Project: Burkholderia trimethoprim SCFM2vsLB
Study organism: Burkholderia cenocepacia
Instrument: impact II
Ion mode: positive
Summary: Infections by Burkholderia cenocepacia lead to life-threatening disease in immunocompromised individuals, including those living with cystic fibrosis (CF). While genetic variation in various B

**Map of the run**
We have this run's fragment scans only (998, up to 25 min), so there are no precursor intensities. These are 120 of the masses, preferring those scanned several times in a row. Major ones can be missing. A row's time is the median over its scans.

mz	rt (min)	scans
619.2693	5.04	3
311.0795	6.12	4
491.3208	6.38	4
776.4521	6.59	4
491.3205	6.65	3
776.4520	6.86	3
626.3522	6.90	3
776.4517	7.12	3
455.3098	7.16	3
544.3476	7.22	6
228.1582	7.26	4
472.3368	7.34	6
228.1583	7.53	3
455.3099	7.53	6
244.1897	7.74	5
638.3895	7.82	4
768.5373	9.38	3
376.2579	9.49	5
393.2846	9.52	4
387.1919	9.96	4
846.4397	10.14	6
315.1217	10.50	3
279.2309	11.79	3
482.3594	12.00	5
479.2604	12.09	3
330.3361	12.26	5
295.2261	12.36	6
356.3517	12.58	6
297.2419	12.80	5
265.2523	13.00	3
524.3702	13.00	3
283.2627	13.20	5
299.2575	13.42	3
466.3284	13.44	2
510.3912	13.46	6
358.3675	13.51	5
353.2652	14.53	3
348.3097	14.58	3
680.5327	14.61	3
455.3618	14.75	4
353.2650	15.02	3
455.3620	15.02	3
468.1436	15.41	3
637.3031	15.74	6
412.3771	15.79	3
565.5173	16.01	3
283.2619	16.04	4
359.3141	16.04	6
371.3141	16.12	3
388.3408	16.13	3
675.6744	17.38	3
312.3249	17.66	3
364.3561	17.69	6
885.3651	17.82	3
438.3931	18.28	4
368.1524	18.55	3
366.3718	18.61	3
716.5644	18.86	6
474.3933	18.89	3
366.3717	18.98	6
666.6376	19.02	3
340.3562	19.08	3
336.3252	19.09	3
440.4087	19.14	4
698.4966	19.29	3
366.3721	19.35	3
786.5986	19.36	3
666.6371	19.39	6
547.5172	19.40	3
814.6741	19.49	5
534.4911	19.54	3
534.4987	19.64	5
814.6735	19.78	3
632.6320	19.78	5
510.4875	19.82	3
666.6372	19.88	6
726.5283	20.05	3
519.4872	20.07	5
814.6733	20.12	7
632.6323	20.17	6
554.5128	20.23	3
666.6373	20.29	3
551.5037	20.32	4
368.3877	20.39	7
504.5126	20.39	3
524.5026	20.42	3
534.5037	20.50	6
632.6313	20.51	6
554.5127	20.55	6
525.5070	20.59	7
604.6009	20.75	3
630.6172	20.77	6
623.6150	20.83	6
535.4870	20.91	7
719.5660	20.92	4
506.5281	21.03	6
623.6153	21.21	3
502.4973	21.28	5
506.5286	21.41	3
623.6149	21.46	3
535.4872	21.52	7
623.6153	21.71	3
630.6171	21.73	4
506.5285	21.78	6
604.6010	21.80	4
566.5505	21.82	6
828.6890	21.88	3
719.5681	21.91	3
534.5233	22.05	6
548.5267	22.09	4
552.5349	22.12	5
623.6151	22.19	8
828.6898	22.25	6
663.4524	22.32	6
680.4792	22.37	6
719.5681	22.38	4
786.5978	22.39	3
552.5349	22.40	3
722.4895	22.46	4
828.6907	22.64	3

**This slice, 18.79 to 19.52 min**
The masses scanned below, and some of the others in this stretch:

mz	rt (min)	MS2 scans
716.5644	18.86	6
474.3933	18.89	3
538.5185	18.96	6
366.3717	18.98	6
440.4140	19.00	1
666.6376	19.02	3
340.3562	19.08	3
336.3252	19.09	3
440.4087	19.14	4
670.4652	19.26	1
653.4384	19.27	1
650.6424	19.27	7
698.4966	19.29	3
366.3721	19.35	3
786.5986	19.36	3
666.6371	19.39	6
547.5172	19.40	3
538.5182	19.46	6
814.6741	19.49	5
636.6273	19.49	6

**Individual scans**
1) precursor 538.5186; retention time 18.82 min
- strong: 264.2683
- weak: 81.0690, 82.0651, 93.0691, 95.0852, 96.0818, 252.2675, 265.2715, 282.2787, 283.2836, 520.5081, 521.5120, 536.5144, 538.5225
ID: Fragments are those of a ceramide. Mass fits Cer 18:1;O2/16:0, C34H67NO3, as [M+H]+.
Annotated peaks: 82.0651 C5H8N+ | 252.2675 C17H34N+ | 264.2683 C18H34N+ | 282.2787 C18H36NO+ | 520.5081 C34H66NO2+ | 538.5225 precursor

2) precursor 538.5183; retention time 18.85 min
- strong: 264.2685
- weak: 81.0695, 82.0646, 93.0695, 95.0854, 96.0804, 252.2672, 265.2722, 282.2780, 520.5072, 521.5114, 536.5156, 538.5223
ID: ceramide; Cer 18:1;O2/16:0; C34H67NO3; [M+H]+.
Annotated peaks: 82.0646 C5H8N+ | 264.2685 C18H34N+ | 282.2780 C18H36NO+ | 520.5072 C34H66NO2+

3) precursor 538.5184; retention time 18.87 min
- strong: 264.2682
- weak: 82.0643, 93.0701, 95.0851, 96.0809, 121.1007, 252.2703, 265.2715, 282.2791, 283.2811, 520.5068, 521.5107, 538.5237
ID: [M+H]+ of Cer 18:1;O2/16:0, C34H67NO3 (rule-based lipid annotation). Double-bond positions are not determined.
Annotated peaks: 82.0643 C5H8N+ | 264.2682 C18H34N+ | 282.2791 C18H36NO+ | 520.5068 C34H66NO2+ | 538.5237 precursor

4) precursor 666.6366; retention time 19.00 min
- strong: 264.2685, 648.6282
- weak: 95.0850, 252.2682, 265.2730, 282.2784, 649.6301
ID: C42H84NO4+; most likely C42H83NO4 as [M+H]+. No structure assigned. Estimated probability 0.96. Likely class: Sphingolipids.
Annotated peaks: 252.2682 C17H34N+ | 264.2685 C18H34N+ | 282.2784 C18H36NO+ | 648.6282 C42H82NO3+

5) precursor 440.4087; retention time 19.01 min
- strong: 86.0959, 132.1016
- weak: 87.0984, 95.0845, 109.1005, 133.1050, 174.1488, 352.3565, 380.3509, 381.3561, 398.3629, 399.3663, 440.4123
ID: C27H54NO3+; most likely C27H53NO3 as [M+H]+. No structure assigned. Estimated probability 0.99. Likely class: Carboxylic acids and derivatives.
Candidates for C27H53NO3 [M+H]+, with the chance of each: CCCCCCCCCCCCCCCCCC(=O)NC(CC(C)C)C(=O)OC(C)C (in silico) (13%) | 2-(henicosanoylamino)-4-methylpentanoic acid, CCCCCCCCCCCCCCCCCCCCC(=O)NC(CC(C)C)C(=O)O (in silico) (4%) | other (83%)
Annotated peaks: 86.0959 C5H12N+ | 132.1016 C6H14NO2+ | 174.1488 C9H20NO2+ | 352.3565 C23H46NO+ | 380.3509 C24H46NO2+ | 398.3629 C24H48NO3+ | 440.4123 precursor

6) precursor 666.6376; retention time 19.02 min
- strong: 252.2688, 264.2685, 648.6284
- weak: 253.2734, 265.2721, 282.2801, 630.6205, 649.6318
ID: C42H84NO4+; most likely C42H83NO4 as [M+H]+. No structure assigned. Estimated probability 0.97. Likely class: Sphingolipids.
Annotated peaks: 252.2688 C17H34N+ | 264.2685 C18H34N+ | 648.6284 C42H82NO3+

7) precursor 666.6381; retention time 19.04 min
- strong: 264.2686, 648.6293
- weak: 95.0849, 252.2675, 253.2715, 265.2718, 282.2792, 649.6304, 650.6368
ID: C42H84NO4+; most likely C42H83NO4 as [M+H]+. No structure assigned. Estimated probability 0.95. Likely class: Sphingolipids.
Annotated peaks: 252.2675 C17H34N+ | 264.2686 C18H34N+ | 282.2792 C18H36NO+ | 648.6293 C42H82NO3+

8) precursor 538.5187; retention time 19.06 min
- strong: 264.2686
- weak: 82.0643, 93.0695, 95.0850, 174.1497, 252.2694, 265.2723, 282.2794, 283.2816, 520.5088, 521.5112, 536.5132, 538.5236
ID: Level 3: Cer 18:1;O2/16:0 | C34H67NO3 | [M+H]+.
Annotated peaks: 82.0643 C5H8N+ | 252.2694 C17H34N+ | 264.2686 C18H34N+ | 282.2794 C18H36NO+ | 520.5088 C34H66NO2+ | 538.5236 precursor

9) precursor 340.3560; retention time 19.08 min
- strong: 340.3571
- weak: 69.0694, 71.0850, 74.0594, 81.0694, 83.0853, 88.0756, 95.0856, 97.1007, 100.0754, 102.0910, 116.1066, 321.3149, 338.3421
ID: Composition C22H46NO+; not identified further. Estimated probability 1.00. Likely class: Fatty Acyls.
Annotated peaks: 69.0694 C5H9+ | 71.0850 C5H11+ | 74.0594 C3H8NO+ | 81.0694 C6H9+ | 83.0853 C6H11+ | 88.0756 C4H10NO+ | 95.0856 C7H11+ | 97.1007 C7H13+ | 100.0754 C5H10NO+ | 102.0910 C5H12NO+ | 116.1066 C6H14NO+ | 340.3571 precursor

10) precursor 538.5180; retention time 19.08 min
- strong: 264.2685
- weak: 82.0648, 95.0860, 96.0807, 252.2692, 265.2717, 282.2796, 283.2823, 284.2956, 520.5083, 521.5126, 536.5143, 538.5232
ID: Fragments are those of a ceramide. Mass fits Cer 18:1;O2/16:0, C34H67NO3, as [M+H]+.
Annotated peaks: 82.0648 C5H8N+ | 252.2692 C17H34N+ | 264.2685 C18H34N+ | 282.2796 C18H36NO+ | 520.5083 C34H66NO2+ | 538.5232 precursor

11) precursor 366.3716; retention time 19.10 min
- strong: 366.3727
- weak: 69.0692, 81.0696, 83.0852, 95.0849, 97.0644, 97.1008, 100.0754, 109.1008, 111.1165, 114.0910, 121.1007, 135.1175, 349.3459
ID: C24H48NO+; most likely C24H47NO as [M+H]+. No structure assigned. Estimated probability 0.94. Likely class: Fatty Acyls.
Annotated peaks: 69.0692 C5H9+ | 81.0696 C6H9+ | 83.0852 C6H11+ | 95.0849 C7H11+ | 97.0644 C6H9O+ | 97.1008 C7H13+ | 100.0754 C5H10NO+ | 109.1008 C8H13+ | 111.1165 C8H15+ | 114.0910 C6H12NO+ | 121.1007 C9H13+ | 135.1175 C10H15+ | 349.3459 C24H45O+ | 366.3727 precursor

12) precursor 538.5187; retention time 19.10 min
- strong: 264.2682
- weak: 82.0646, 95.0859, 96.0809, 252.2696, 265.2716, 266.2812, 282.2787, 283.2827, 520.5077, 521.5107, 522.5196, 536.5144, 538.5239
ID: Cer 18:1;O2/16:0, C34H67NO3, [M+H]+; ceramide by its class-specific fragments. Double-bond positions are not determined.
Annotated peaks: 82.0646 C5H8N+ | 264.2682 C18H34N+ | 282.2787 C18H36NO+ | 520.5077 C34H66NO2+ | 538.5239 precursor

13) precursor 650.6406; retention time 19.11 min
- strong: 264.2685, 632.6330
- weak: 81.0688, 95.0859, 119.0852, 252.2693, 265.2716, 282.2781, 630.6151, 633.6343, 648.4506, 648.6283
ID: The fragments point to ceramide: Cer 18:1;O2/24:0, C42H83NO3, [M+H]+.
Annotated peaks: 119.0852 C9H11+ | 252.2693 C17H34N+ | 264.2685 C18H34N+ | 282.2781 C18H36NO+ | 632.6330 C42H82NO2+

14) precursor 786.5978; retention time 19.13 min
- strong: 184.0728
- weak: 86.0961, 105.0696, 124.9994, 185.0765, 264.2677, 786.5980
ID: PC 36:2, C44H84NO8P, [M+H]+; phosphatidylcholine by its class-specific fragments.
Annotated peaks: 86.0961 C5H12N+ | 184.0728 C5H15NO4P+ | 786.5980 precursor

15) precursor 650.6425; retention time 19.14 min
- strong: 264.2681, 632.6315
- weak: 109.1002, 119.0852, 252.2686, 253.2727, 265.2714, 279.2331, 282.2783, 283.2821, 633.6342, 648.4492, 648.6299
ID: Fragments are those of a ceramide. Mass fits Cer 18:1;O2/24:0, C42H83NO3, as [M+H]+.
Annotated peaks: 119.0852 C9H11+ | 252.2686 C17H34N+ | 264.2681 C18H34N+ | 282.2783 C18H36NO+ | 632.6315 C42H82NO2+

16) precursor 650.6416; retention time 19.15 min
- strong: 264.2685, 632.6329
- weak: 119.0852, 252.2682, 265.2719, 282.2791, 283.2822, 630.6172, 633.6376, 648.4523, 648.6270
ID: [M+H]+ of Cer 18:1;O2/24:0, C42H83NO3 (rule-based lipid annotation).
Annotated peaks: 119.0852 C9H11+ | 252.2682 C17H34N+ | 264.2685 C18H34N+ | 282.2791 C18H36NO+ | 632.6329 C42H82NO2+

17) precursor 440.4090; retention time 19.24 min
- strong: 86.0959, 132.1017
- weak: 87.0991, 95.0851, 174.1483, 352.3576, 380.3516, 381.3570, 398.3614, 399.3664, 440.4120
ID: C27H54NO3+; most likely C27H53NO3 as [M+H]+. No structure assigned. Estimated probability 0.98. Likely class: Carboxylic acids and derivatives.
Candidates for C27H53NO3 [M+H]+, with the chance of each: CCCCCCCCCCCCCCCCCC(=O)NC(CC(C)C)C(=O)OC(C)C (in silico) (13%) | 2-(henicosanoylamino)-4-methylpentanoic acid, CCCCCCCCCCCCCCCCCCCCC(=O)NC(CC(C)C)C(=O)O (in silico) (4%) | other (83%)
Annotated peaks: 86.0959 C5H12N+ | 132.1017 C6H14NO2+ | 174.1483 C9H20NO2+ | 352.3576 C23H46NO+ | 380.3516 C24H46NO2+ | 398.3614 C24H48NO3+ | 440.4120 precursor

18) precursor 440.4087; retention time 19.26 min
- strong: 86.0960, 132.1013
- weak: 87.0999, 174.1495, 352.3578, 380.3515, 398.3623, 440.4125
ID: C27H54NO3+; most likely C27H53NO3 as [M+H]+. No structure assigned. Estimated probability 0.99. Likely class: Carboxylic acids and derivatives.
Candidates for C27H53NO3 [M+H]+, with the chance of each: CCCCCCCCCCCCCCCCCC(=O)NC(CC(C)C)C(=O)OC(C)C (in silico) (13%) | 2-(henicosanoylamino)-4-methylpentanoic acid, CCCCCCCCCCCCCCCCCCCCC(=O)NC(CC(C)C)C(=O)O (in silico) (4%) | other (83%)
Annotated peaks: 86.0960 C5H12N+ | 132.1013 C6H14NO2+ | 174.1495 C9H20NO2+ | 352.3578 C23H46NO+ | 380.3515 C24H46NO2+ | 398.3623 C24H48NO3+ | 440.4125 precursor

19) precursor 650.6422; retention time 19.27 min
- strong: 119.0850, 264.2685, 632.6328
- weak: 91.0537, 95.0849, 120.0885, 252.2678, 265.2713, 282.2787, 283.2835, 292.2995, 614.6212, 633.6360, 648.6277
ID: Level 3: Cer 18:1;O2/24:0 | C42H83NO3 | [M+H]+.
Annotated peaks: 119.0850 C9H11+ | 252.2678 C17H34N+ | 264.2685 C18H34N+ | 282.2787 C18H36NO+ | 632.6328 C42H82NO2+

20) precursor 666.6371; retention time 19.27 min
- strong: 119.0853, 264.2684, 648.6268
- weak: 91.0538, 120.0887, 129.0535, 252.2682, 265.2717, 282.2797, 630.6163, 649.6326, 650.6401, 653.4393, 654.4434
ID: C42H84NO4+; most likely C42H83NO4 as [M+H]+. No structure assigned. Estimated probability 0.99. Likely class: Sphingolipids.
Annotated peaks: 91.0538 C7H7+ | 119.0853 C9H11+ | 252.2682 C17H34N+ | 264.2684 C18H34N+ | 282.2797 C18H36NO+ | 630.6163 C42H80NO2+ | 648.6268 C42H82NO3+

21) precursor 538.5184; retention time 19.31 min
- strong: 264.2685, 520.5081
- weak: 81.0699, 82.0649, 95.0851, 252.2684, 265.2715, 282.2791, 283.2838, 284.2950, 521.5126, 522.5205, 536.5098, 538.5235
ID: ceramide; Cer 18:1;O2/16:0; C34H67NO3; [M+H]+.
Annotated peaks: 82.0649 C5H8N+ | 252.2684 C17H34N+ | 264.2685 C18H34N+ | 282.2791 C18H36NO+ | 520.5081 C34H66NO2+ | 538.5235 precursor

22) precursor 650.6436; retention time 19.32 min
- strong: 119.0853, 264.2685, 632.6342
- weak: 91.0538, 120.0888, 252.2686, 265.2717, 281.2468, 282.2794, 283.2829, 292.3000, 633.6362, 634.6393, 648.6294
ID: Level 3: Cer 18:1;O2/24:0 | C42H83NO3 | [M+H]+.
Annotated peaks: 119.0853 C9H11+ | 252.2686 C17H34N+ | 264.2685 C18H34N+ | 282.2794 C18H36NO+ | 632.6342 C42H82NO2+

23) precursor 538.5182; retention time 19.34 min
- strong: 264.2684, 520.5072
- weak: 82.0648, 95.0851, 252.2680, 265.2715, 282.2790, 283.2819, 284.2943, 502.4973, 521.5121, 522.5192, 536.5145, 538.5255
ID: Level 3: Cer 18:1;O2/16:0 | C34H67NO3 | [M+H]+.
Annotated peaks: 82.0648 C5H8N+ | 252.2680 C17H34N+ | 264.2684 C18H34N+ | 282.2790 C18H36NO+ | 520.5072 C34H66NO2+

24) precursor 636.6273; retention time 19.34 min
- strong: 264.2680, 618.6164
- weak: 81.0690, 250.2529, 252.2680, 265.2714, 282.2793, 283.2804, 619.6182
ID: The fragments point to ceramide: Cer 18:1;O2/23:0, C41H81NO3, [M+H]+.
Annotated peaks: 252.2680 C17H34N+ | 264.2680 C18H34N+ | 282.2793 C18H36NO+ | 618.6164 C41H80NO2+

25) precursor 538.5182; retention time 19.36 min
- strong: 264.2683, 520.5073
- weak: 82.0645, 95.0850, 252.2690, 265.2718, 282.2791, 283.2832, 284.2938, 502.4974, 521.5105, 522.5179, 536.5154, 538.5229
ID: The fragments point to ceramide: Cer 18:1;O2/16:0, C34H67NO3, [M+H]+.
Annotated peaks: 82.0645 C5H8N+ | 252.2690 C17H34N+ | 264.2683 C18H34N+ | 282.2791 C18H36NO+ | 520.5073 C34H66NO2+ | 538.5229 precursor

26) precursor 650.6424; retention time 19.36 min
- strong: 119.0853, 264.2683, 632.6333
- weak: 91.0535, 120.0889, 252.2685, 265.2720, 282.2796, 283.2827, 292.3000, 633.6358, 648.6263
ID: Fragments are those of a ceramide. Mass fits Cer 18:1;O2/24:0, C42H83NO3, as [M+H]+. Double-bond positions are not determined.
Annotated peaks: 119.0853 C9H11+ | 252.2685 C17H34N+ | 264.2683 C18H34N+ | 282.2796 C18H36NO+ | 632.6333 C42H82NO2+

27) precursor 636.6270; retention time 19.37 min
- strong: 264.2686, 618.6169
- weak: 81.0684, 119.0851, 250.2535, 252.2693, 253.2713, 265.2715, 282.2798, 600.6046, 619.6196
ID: Fragments are those of a ceramide. Mass fits Cer 18:1;O2/23:0, C41H81NO3, as [M+H]+.
Annotated peaks: 250.2535 C17H32N+ | 252.2693 C17H34N+ | 264.2686 C18H34N+ | 282.2798 C18H36NO+ | 618.6169 C41H80NO2+

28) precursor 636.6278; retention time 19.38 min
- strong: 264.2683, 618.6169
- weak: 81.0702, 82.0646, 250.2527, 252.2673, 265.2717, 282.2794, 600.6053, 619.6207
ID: Fragments are those of a ceramide. Mass fits Cer 18:1;O2/23:0, C41H81NO3, as [M+H]+.
Annotated peaks: 250.2527 C17H32N+ | 252.2673 C17H34N+ | 264.2683 C18H34N+ | 282.2794 C18H36NO+ | 618.6169 C41H80NO2+

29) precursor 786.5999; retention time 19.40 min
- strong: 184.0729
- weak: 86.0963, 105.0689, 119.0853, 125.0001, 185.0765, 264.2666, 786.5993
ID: Level 3: PC 36:2 | C44H84NO8P | [M+H]+.
Annotated peaks: 86.0963 C5H12N+ | 119.0853 C9H11+ | 184.0729 C5H15NO4P+ | 786.5993 precursor

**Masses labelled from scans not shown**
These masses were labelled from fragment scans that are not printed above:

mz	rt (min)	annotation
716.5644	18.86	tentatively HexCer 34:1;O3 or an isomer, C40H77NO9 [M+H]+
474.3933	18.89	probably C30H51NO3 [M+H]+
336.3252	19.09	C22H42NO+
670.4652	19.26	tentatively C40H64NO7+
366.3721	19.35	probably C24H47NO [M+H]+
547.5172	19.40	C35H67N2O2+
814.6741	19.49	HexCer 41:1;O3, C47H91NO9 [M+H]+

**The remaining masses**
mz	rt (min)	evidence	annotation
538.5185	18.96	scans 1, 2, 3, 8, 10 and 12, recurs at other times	Cer 18:1;O2/16:0, C34H67NO3 [M+H]+ (perhaps background, or a peak's tail)
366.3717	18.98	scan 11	probably C24H47NO [M+H]+
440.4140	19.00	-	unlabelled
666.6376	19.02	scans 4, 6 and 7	probably C42H83NO4 [M+H]+
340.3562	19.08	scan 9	C22H46NO+
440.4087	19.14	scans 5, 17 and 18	probably C27H53NO3 [M+H]+
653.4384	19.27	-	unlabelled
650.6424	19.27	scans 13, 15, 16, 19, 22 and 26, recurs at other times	Cer 18:1;O2/24:0, C42H83NO3 [M+H]+ (perhaps background, or a peak's tail)
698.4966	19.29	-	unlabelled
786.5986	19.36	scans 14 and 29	PC 36:2, C44H84NO8P [M+H]+
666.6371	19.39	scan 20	probably C42H83NO4 [M+H]+
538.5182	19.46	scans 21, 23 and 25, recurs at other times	Cer 18:1;O2/16:0, C34H67NO3 [M+H]+ (perhaps background, or a peak's tail)
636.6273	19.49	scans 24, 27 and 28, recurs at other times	Cer 18:1;O2/23:0, C41H81NO3 [M+H]+ (perhaps background, or a peak's tail)